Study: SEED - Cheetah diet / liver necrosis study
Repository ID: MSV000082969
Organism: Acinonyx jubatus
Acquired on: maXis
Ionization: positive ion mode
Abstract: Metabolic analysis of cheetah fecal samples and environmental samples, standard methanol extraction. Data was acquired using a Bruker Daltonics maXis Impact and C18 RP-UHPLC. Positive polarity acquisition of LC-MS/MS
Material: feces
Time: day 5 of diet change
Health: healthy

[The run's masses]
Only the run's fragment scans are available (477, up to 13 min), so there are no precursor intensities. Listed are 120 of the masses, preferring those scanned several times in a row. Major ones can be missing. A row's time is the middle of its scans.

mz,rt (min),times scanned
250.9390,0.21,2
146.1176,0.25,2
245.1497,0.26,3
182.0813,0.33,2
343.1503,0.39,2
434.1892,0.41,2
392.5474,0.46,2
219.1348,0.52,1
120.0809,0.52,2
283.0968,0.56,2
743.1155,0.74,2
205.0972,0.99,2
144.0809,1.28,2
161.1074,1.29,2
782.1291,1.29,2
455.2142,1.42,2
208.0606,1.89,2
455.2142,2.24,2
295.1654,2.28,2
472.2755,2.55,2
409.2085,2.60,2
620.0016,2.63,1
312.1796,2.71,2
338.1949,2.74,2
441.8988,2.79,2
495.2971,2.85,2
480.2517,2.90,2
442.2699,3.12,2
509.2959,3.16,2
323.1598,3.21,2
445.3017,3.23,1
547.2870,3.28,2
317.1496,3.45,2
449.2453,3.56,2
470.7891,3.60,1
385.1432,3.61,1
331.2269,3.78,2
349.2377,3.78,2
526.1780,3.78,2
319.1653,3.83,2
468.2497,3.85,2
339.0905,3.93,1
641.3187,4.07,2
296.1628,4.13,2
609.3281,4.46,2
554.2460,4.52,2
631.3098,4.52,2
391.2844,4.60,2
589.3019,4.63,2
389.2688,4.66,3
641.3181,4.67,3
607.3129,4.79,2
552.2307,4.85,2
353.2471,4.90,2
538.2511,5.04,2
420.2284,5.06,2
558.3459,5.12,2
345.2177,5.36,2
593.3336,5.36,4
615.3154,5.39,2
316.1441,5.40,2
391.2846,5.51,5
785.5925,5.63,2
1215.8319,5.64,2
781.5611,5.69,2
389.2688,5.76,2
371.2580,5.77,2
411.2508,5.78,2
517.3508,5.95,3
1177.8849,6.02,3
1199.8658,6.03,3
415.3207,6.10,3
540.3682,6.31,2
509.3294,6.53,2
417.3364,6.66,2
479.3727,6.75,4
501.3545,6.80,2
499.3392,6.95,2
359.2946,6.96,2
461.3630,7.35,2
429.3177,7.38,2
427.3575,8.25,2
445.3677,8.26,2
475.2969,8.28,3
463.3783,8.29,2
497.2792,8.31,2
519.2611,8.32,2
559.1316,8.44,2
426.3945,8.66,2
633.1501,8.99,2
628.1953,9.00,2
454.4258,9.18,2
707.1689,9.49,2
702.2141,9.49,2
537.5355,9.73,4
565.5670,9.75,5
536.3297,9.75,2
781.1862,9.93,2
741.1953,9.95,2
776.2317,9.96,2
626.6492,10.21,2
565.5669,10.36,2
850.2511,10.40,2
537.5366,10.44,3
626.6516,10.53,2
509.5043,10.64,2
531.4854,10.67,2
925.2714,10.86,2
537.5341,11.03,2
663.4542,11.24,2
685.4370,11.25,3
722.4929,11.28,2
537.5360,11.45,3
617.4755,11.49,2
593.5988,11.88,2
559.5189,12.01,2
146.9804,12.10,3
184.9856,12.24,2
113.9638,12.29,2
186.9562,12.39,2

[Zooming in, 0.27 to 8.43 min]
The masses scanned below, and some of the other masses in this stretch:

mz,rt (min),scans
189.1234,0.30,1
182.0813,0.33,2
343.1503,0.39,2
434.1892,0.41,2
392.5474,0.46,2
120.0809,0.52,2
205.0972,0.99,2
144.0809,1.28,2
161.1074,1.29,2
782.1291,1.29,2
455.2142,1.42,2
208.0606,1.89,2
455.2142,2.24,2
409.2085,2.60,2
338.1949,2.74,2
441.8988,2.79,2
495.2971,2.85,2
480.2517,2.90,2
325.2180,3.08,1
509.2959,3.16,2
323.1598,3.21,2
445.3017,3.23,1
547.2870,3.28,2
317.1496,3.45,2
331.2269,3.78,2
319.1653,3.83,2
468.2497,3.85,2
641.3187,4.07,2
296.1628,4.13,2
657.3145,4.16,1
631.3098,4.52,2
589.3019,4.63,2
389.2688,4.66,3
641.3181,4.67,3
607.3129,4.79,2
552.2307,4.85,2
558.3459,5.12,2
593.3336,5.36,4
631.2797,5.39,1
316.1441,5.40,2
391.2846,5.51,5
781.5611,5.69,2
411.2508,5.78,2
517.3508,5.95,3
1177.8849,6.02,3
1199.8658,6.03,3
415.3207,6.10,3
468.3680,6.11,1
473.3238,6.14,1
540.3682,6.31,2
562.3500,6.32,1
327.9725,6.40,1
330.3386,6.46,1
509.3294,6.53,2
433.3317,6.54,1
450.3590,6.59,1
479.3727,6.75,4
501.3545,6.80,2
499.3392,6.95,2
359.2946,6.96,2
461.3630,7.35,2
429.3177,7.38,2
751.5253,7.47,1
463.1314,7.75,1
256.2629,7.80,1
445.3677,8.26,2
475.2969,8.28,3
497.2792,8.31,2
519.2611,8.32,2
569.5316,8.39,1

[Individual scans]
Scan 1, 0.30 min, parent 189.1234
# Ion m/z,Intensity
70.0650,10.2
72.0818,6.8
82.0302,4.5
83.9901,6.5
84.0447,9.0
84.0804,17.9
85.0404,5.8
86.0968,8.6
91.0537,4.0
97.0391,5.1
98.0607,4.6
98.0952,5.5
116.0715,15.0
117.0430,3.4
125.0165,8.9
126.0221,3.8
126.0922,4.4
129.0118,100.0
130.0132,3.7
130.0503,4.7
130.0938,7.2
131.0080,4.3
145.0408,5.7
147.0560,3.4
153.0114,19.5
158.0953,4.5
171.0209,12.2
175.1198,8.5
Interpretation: Tentative composition C8H17N2O3+. Much of the strong signal is not assigned to this ion.

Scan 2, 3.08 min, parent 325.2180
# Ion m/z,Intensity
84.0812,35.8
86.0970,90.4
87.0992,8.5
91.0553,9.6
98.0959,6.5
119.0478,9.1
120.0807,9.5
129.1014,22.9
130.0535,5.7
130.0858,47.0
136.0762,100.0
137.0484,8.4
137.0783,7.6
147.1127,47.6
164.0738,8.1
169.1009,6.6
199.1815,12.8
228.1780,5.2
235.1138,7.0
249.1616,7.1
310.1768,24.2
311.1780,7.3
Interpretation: Small ions: 169.1009 C13H13+, 120.0807 C8H10N+, 98.0959 C6H12N+, 86.0970 C5H12N+, 84.0812 C5H10N+. Possible markers: 86.0970 (leucine or isoleucine immonium), 84.0812 (lysine or pipecolate immonium).

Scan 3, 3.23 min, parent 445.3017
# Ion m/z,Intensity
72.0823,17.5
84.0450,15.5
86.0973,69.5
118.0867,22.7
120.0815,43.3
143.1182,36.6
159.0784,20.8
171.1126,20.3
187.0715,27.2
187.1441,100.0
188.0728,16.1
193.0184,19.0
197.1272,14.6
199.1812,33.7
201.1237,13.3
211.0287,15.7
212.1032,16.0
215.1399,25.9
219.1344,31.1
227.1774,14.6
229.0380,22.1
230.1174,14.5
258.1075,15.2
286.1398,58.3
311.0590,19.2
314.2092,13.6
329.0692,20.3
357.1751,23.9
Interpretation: Tentative composition C21H41N4O6+. (p = 0.52).
Annotated peaks: 84.0450: C4H6NO+ | 86.0973: C5H12N+ | 118.0867: C5H12NO2+ | 120.0815: C8H10N+ | 143.1182: C7H15N2O+ | 159.0784: C9H9N3+• | 171.1126: C8H15N2O2+ | 187.0715: C7H11N2O4+ | 187.1441: C9H19N2O2+ | 199.1812: C11H23N2O+ | 201.1237: C9H17N2O3+ | 212.1032: C9H14N3O3+ | 215.1399: C10H19N2O3+ | 219.1344: C9H19N2O4+ | 230.1174: C14H16NO2+ | 258.1075: C10H16N3O5+ | 286.1398: C12H20N3O5+

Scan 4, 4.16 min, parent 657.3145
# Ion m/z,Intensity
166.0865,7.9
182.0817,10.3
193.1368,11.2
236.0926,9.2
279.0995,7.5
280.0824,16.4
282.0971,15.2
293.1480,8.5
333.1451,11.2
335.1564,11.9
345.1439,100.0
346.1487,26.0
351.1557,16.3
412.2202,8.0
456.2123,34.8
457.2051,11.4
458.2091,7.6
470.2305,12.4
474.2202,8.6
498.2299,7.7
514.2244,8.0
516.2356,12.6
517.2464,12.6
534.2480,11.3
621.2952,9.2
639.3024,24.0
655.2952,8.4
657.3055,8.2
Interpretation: Tentative composition C33H45N4O10+. Another ion of the same compound would help confirm this. (p = 0.61).
Annotated peaks: 166.0865: C9H12NO2+ | 182.0817: C9H12NO3+ | 236.0926: C12H14NO4+ | 280.0824: C13H14NO6+ | 282.0971: C13H16NO6+ | 333.1451: C17H21N2O5+ | 335.1564: C12H23N4O7+ | 345.1439: C18H21N2O5+ | 351.1557: C17H23N2O6+ | 456.2123: C24H30N3O6+ | 457.2051: C20H31N3O9+• | 498.2299: C31H32NO5+ | 514.2244: C31H32NO6+ | 516.2356: C26H34N3O8+ | 621.2952: C33H41N4O8+ | 639.3024: C33H43N4O9+

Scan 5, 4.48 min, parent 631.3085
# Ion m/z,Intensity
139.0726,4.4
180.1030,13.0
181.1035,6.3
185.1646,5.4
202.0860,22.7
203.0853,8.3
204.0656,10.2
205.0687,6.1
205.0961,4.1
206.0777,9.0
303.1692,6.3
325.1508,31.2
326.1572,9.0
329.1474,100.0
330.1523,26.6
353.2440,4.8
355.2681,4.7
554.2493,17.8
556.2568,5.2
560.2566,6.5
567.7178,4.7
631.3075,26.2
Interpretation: Tentative composition C33H44N4NaO7+. (p = 0.51).
Ranked candidates for C33H44N4O7 [M+Na]+: CCC1=C(C)C(Cc2[nH]c(Cc3[nH]c(CC4NC(=O)C(C)=C4CCO)c(C)c3CCC(=O)O)c(CCC(=O)O)c2C)NC1=O 25% | other 75%
Annotated peaks: 139.0726: C6H12NaO2+ | 180.1030: C10H14NO2+ | 185.1646: C10H21N2O+ | 202.0860: C12H12NO2+ | 203.0853: C16H11+ | 204.0656: C11H10NO3+ | 205.0687: C6H14NaO6+ | 206.0777: C6H12N3O5+ | 303.1692: C15H24N2NaO3+ | 325.1508: C14H21N4O5+ | 326.1572: C14H25NNaO6+ | 631.3075: C33H44N4NaO7+ (precursor)

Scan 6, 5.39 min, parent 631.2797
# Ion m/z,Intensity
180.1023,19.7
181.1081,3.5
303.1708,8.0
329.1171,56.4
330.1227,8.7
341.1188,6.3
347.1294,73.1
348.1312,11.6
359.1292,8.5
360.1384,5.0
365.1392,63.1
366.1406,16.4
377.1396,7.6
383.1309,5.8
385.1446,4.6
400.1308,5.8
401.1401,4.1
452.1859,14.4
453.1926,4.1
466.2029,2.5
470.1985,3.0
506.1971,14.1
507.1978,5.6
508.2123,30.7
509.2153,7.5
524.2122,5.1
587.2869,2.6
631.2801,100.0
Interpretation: Tentative formulas, best first: C39H39N2O6+ 0.17; C31H43N4O8S+ 0.14.

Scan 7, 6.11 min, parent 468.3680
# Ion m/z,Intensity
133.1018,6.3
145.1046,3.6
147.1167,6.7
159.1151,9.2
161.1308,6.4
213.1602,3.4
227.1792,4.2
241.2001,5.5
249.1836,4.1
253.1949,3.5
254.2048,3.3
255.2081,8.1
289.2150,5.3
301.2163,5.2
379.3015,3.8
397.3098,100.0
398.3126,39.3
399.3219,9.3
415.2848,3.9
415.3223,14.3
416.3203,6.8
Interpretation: Likely trihydroxycholestanoic acid, CC(CCCC(C)C1CCC2C3C(O)CC4CC(O)CCC4(C)C3CC(O)C12C)C(=O)O or a close isomer (C27H46O5, [M+NH4]+). (p = 0.76). Class: Steroids and steroid derivatives. This scan alone may not settle the call.
Ranked candidates for C27H46O5 [M+NH4]+: trihydroxycholestanoic acid, CC(CCCC(C)C1CCC2C3C(O)CC4CC(O)CCC4(C)C3CC(O)C12C)C(=O)O 10% | CCCC1C(O)C2C(CC(O)C3(C)C(C(C)CCC(=O)O)CCC23)C2(C)CCC(O)CC12 6% | 1beta,3alpha,7alpha-trihydroxy-5beta-cholestan-26-oic acid, CC(CCCC(C)C1CCC2C3C(O)CC4CC(O)CC(O)C4(C)C3CCC12C)C(=O)O 5% | CC(CCCC(C)C1CC(O)C2C3C(O)CC4CC(O)CCC4(C)C3CCC12C)C(=O)O 4% | other 75%
Annotated peaks: 133.1018: C10H13+ | 147.1167: C11H15+ | 227.1792: C17H23+ | 397.3098: C27H41O2+ | 415.3223: C27H43O3+

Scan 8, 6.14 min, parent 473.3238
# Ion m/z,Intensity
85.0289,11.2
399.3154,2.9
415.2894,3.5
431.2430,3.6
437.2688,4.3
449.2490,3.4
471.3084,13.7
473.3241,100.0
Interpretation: Comes out with scan 7, and together they fit one molecule, C27H46O5, as [M+NH4]+ there and [M+Na]+ here. The ion is then C27H46NaO5+.

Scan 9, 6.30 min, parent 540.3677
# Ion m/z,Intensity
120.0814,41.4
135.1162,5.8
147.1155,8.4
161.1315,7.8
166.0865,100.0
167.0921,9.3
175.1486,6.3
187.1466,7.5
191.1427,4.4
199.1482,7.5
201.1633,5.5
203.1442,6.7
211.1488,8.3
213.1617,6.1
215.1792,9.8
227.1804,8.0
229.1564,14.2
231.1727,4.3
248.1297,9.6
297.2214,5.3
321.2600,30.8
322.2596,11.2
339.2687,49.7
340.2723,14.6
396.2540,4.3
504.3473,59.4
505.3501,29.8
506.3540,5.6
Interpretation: Likely Phe-DCA, CC(CCC(=O)NC(Cc1ccccc1)C(=O)O)C1CCC2C3CCC4CC(O)CCC4(C)C3CC(O)C12C (C33H49NO5, [M+H]+). (p = 0.73). Class: Steroids and steroid derivatives.
Ranked candidates for C33H49NO5 [M+H]+: Phe-DCA, CC(CCC(=O)NC(Cc1ccccc1)C(=O)O)C1CCC2C3CCC4CC(O)CCC4(C)C3CC(O)C12C 73% | Phenylalanine conjugated chenodeoxycholic acid, CC(CCC(=O)NC(Cc1ccccc1)C(=O)O)C1CCC2C3C(O)CC4CC(O)CCC4(C)C3CCC12C 4% | other 23%
Annotated peaks: 120.0814: C8H10N+ phenylalanine immonium | 135.1162: C10H15+ | 166.0865: C9H12NO2+ | 175.1486: C13H19+ | 191.1427: C13H19O+ | 199.1482: C15H19+ | 201.1633: C15H21+ | 203.1442: C14H19O+ | 211.1488: C16H19+ | 215.1792: C16H23+ | 227.1804: C17H23+ | 297.2214: C21H29O+ | 322.2596: C16H36NO5+ | 339.2687: C24H35O+ | 396.2540: C25H34NO3+ | 504.3473: C33H46NO3+

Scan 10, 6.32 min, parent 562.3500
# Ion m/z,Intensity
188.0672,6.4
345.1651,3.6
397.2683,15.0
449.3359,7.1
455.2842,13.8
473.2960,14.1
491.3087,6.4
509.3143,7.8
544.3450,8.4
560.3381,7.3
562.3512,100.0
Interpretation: Elutes with scan 9, and together they fit one molecule, C33H49NO5, as [M+H]+ there and [M+Na]+ here. So this ion is probably C33H49NNaO5+.

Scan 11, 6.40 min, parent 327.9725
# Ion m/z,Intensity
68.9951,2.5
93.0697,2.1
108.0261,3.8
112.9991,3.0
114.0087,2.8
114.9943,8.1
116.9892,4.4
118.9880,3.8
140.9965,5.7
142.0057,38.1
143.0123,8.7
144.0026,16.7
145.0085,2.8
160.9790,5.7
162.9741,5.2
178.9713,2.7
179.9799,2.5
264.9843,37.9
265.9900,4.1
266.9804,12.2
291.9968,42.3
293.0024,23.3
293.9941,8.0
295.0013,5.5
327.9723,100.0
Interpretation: C9H6Cl2F6NO+; most likely C9H5Cl2F6NO as [M+H]+. No structure assigned. (p = 0.88).
Ranked candidates for C9H5Cl2F6NO [M+H]+: 2,5-dichloro-4-(1,1,2,3,3,3-hexafluoropropoxy)aniline, Nc1cc(Cl)c(OC(F)(F)C(F)C(F)(F)F)cc1Cl 48% | Nc1c(Cl)cc(OC(F)(F)C(F)C(F)(F)F)cc1Cl (in silico) 3% | other 49%
Annotated peaks: 68.9951: CF3+ | 108.0261: C3H4F2NO+ | 114.9943: C5H4ClO+ | 118.9880: C2H3ClF3+ | 142.0057: C6H5ClNO+ | 144.0026: C3H5ClF2NO+ | 264.9843: C8H4ClF6O+ | 291.9968: C9H5ClF6NO+ | 327.9723: C9H6Cl2F6NO+ (precursor)

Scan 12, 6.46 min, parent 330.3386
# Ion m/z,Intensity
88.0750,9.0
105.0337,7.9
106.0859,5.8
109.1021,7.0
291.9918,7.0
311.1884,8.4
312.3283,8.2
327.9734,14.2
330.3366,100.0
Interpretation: Composition C20H44NO2+; not identified further. This scan alone may not settle the call.

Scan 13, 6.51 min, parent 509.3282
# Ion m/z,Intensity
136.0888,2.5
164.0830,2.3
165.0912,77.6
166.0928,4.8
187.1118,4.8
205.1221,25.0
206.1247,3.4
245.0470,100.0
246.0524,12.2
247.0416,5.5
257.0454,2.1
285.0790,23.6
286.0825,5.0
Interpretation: C29H49O5S+; most likely C29H48O5S as [M+H]+. No structure assigned. (p = 0.88).
Ranked candidates for C29H48O5S [M+H]+: Cc1c(C)c2c(c(C)c1OS(=O)(=O)O)CCC(C)(C=CCC(C)CCCC(C)CCCC(C)C)O2 (in silico) 10% | other 90%
Annotated peaks: 165.0912: C10H13O2+ | 187.1118: C13H15O+ | 205.1221: C13H17O2+ | 245.0470: C10H13O5S+ | 247.0416: C13H11O3S+ | 285.0790: C13H17O5S+

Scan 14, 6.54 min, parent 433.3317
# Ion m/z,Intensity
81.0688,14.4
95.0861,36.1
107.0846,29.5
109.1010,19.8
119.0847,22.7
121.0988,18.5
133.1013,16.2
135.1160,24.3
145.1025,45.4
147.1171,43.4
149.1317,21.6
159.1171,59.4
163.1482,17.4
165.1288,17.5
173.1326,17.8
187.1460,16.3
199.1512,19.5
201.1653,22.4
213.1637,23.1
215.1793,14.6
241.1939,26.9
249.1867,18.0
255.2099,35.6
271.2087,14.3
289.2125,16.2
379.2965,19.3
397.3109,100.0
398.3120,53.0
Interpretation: Composition C27H45O4+; not identified further. This scan alone may not settle the call.

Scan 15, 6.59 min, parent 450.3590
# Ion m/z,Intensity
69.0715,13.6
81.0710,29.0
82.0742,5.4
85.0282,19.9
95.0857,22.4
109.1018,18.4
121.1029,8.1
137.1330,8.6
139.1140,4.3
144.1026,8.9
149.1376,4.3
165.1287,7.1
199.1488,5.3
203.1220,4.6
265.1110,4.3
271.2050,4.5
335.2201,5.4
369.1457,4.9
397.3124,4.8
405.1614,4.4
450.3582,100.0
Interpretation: Composition C27H48NO4+; not identified further. (p = 0.96). Class: Fatty Acyls. This scan alone may not settle the call.
Annotated peaks: 81.0710: C6H9+ | 85.0282: C4H5O2+ | 95.0857: C7H11+ | 109.1018: C8H13+ | 137.1330: C10H17+ | 144.1026: C7H14NO2+ | 199.1488: C15H19+ | 397.3124: C27H41O2+ | 450.3582: C27H48NO4+ (precursor)

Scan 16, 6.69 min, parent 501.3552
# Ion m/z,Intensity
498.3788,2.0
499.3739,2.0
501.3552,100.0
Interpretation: Composition C29H50NaO5+; not identified further. Another ion of the same compound would help confirm this.

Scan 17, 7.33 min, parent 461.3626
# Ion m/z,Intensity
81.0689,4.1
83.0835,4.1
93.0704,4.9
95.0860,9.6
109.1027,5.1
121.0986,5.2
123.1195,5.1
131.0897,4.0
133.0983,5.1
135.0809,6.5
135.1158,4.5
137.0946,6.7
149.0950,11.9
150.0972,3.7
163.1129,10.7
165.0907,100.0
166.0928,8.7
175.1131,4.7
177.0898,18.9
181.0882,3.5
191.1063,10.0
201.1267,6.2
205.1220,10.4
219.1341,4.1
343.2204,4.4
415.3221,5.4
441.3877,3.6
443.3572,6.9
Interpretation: C29H49O4+; most likely C29H48O4 as [M+H]+. No structure assigned. (p = 0.83). Class: Prenol lipids.
Annotated peaks: 93.0704: C7H9+ | 95.0860: C7H11+ | 135.0809: C9H11O+ | 163.1129: C11H15O+ | 165.0907: C10H13O2+ | 191.1063: C12H15O2+ | 201.1267: C14H17O+ | 205.1220: C13H17O2+ | 415.3221: C27H43O3+

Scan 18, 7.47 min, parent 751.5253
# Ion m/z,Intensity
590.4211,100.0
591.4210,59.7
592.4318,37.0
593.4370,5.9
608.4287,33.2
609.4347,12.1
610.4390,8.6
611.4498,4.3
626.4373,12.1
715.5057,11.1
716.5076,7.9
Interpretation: Losses from the precursor: 2 H2O to 715.5057. Tentative formulas, best first: C38H76N2O10P+ 0.08.

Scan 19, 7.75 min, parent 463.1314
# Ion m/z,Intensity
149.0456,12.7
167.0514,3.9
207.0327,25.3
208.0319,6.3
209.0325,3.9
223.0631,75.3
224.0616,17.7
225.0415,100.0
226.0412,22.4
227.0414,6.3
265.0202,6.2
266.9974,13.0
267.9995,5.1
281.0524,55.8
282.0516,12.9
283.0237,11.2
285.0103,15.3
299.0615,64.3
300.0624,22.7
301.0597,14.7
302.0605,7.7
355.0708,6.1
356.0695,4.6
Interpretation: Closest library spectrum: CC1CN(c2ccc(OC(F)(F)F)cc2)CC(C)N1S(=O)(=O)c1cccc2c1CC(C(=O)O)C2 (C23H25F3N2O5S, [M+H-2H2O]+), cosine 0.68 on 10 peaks; too weak to name it.

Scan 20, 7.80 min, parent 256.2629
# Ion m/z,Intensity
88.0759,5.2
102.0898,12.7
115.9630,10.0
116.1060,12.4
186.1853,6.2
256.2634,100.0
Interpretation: Composition C16H34NO+; not identified further.

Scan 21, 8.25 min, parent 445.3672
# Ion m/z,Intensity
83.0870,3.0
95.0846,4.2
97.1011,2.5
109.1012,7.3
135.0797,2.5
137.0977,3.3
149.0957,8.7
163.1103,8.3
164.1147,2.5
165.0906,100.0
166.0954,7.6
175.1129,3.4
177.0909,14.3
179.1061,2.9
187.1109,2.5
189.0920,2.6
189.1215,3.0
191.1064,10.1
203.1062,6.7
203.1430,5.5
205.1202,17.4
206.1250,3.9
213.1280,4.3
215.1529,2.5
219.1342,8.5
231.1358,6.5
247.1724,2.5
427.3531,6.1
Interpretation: C29H49O3+; most likely C29H48O3 as [M+H]+. No structure assigned. (p = 0.71). Class: Prenol lipids.
Ranked candidates for C29H48O3 [M+H]+: Cc1c(C)c2c(c(C)c1O)CC(=O)C(C)(CCCC(C)CCCC(C)CCCC(C)C)O2 9% | Cc1c(C)c2c(c(C)c1O)CCC(C)(CCCC(C)CCCC(C)CCCC1(C)CO1)O2 (in silico) 7% | Cc1c(C)c2c(c(C)c1O)CCC(C)(CCCC(C)CCCC(C)CCC1OC1(C)C)O2 (in silico) 3% | other 81%
Annotated peaks: 109.1012: C8H13+ | 149.0957: C10H13O+ | 165.0906: C10H13O2+ | 177.0909: C11H13O2+ | 191.1064: C12H15O2+ | 203.1062: C13H15O2+ | 203.1430: C14H19O+ | 213.1280: C15H17O+

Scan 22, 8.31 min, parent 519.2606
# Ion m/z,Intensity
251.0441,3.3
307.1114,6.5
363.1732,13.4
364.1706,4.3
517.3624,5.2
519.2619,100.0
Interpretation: Tentative composition C24H40N4NaO5S+. Another ion of the same compound would help confirm this. (p = 0.69).
Annotated peaks: 307.1114: C15H19N2O3S+ | 519.2619: C24H40N4NaO5S+ (precursor)

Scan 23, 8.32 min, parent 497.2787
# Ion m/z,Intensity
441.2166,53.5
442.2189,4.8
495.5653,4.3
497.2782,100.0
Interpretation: Tentatively bis(2,4-ditert-butylphenyl) hydrogen phosphate, CC(C)(C)c1ccc(OP(=O)(O)Oc2ccc(C(C)(C)C)cc2C(C)(C)C)c(C(C)(C)C)c1 (C28H43O4P, [M+Na]+). (p = 0.53). Class: Organic phosphoric acids and derivatives. Another ion of the same compound would help confirm this.
Annotated peaks: 441.2166: C24H35NaO4P+ | 497.2782: C28H43NaO4P+ (precursor)

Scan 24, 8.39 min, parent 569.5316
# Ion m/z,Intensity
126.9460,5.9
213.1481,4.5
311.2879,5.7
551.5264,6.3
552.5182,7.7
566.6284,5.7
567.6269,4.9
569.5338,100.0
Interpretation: Likely inorganic or metal-containing ion. (p = 0.65)

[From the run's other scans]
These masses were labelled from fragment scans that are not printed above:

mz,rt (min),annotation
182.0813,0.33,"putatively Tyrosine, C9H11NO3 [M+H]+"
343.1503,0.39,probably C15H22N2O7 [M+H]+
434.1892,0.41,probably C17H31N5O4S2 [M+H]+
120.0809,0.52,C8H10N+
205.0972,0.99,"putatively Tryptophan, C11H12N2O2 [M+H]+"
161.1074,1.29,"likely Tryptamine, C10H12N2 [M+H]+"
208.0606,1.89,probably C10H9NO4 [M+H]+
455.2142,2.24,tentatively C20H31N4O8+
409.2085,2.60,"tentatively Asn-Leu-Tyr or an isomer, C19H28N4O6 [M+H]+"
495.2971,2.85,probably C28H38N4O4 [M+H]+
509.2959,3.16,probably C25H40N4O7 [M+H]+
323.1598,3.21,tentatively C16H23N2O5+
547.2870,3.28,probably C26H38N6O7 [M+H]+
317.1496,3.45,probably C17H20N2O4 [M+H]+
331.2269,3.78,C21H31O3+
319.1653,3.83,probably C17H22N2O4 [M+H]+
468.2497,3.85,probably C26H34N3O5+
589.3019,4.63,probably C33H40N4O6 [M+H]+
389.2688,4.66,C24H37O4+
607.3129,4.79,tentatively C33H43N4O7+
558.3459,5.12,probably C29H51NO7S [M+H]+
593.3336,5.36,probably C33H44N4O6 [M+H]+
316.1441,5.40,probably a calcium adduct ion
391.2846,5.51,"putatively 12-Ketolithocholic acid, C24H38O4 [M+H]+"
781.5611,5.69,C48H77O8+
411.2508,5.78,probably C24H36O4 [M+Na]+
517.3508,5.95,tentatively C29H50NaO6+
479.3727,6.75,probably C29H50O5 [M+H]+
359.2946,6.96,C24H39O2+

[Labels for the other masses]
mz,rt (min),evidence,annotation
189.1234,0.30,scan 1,tentatively C8H17N2O3+ (the spectrum may be mixed)
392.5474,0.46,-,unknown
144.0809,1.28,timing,probably [M+H-NH3]+ of the molecule that gives 161.1074 (likely Tryptamine)
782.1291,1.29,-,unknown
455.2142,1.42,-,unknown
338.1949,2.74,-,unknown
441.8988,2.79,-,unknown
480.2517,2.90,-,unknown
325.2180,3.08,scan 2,unknown
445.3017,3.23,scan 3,tentatively C21H41N4O6+
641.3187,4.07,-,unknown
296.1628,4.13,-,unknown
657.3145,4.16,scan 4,tentatively C33H45N4O10+
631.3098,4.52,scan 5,tentatively C33H44N4NaO7+
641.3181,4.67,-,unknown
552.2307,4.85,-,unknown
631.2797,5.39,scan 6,unknown
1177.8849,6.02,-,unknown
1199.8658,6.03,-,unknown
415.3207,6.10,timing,probably [M+H-2H2O]+ of the molecule that gives 468.3680 (likely trihydroxycholestanoic acid or an isomer)
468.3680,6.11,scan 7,"likely trihydroxycholestanoic acid or an isomer, C27H46O5 [M+NH4]+"
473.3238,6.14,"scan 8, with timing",probably [M+Na]+ of the molecule that gives 468.3680 (likely trihydroxycholestanoic acid or an isomer)
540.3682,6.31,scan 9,"likely Phe-DCA, C33H49NO5 [M+H]+"
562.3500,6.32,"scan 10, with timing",probably [M+Na]+ of the molecule that gives 540.3682 (likely Phe-DCA)
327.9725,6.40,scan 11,probably C9H5Cl2F6NO [M+H]+
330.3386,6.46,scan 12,probably C20H44NO2+
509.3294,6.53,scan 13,probably C29H48O5S [M+H]+
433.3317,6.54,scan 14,probably C27H45O4+
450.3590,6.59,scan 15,probably C27H48NO4+
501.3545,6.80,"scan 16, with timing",probably [M+Na]+ of the molecule that gives 479.3727 (C29H50O5)
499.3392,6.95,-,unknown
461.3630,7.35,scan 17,probably C29H48O4 [M+H]+
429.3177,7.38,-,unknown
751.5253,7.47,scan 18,unknown
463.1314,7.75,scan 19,unknown
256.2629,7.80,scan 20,probably C16H34NO+
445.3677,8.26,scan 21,probably C29H48O3 [M+H]+
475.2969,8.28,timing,"probably [M+H]+ of the molecule that gives 497.2792 (C28H43O4P), usually a lab contaminant"
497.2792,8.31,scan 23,"tentatively bis(2,4-ditert-butylphenyl) hydrogen phosphate, C28H43O4P [M+Na]+, usually a lab contaminant"
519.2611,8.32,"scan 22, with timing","tentatively C24H40N4NaO5S+, though it may just be [M+2Na-H]+ of the molecule that gives 497.2792 (C28H43O4P), usually a lab contaminant"
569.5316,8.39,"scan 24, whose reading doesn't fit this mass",unknown

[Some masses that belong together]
- At 1.29 min, 2 masses probably come from one molecule, likely Tryptamine (C10H12N2): 161.1074 [M+H]+ and 144.0809 [M+H-NH3]+.
- At 6.11 min, 3 masses probably come from one molecule, likely trihydroxycholestanoic acid or an isomer (C27H46O5): 468.3680 [M+NH4]+, 473.3238 [M+Na]+ and 415.3207 [M+H-2H2O]+.
- At 6.31 min, 2 masses probably come from one molecule, likely Phe-DCA (C33H49NO5): 540.3682 [M+H]+ and 562.3500 [M+Na]+.
- At 6.75 min, 2 masses probably come from one molecule, C29H50O5: 479.3727 [M+H]+ and 501.3545 [M+Na]+.
- At 8.31 min, 2 masses probably come from one molecule, tentatively bis(2,4-ditert-butylphenyl) hydrogen phosphate (C28H43O4P), usually a lab contaminant: 497.2792 [M+Na]+ and 475.2969 [M+H]+.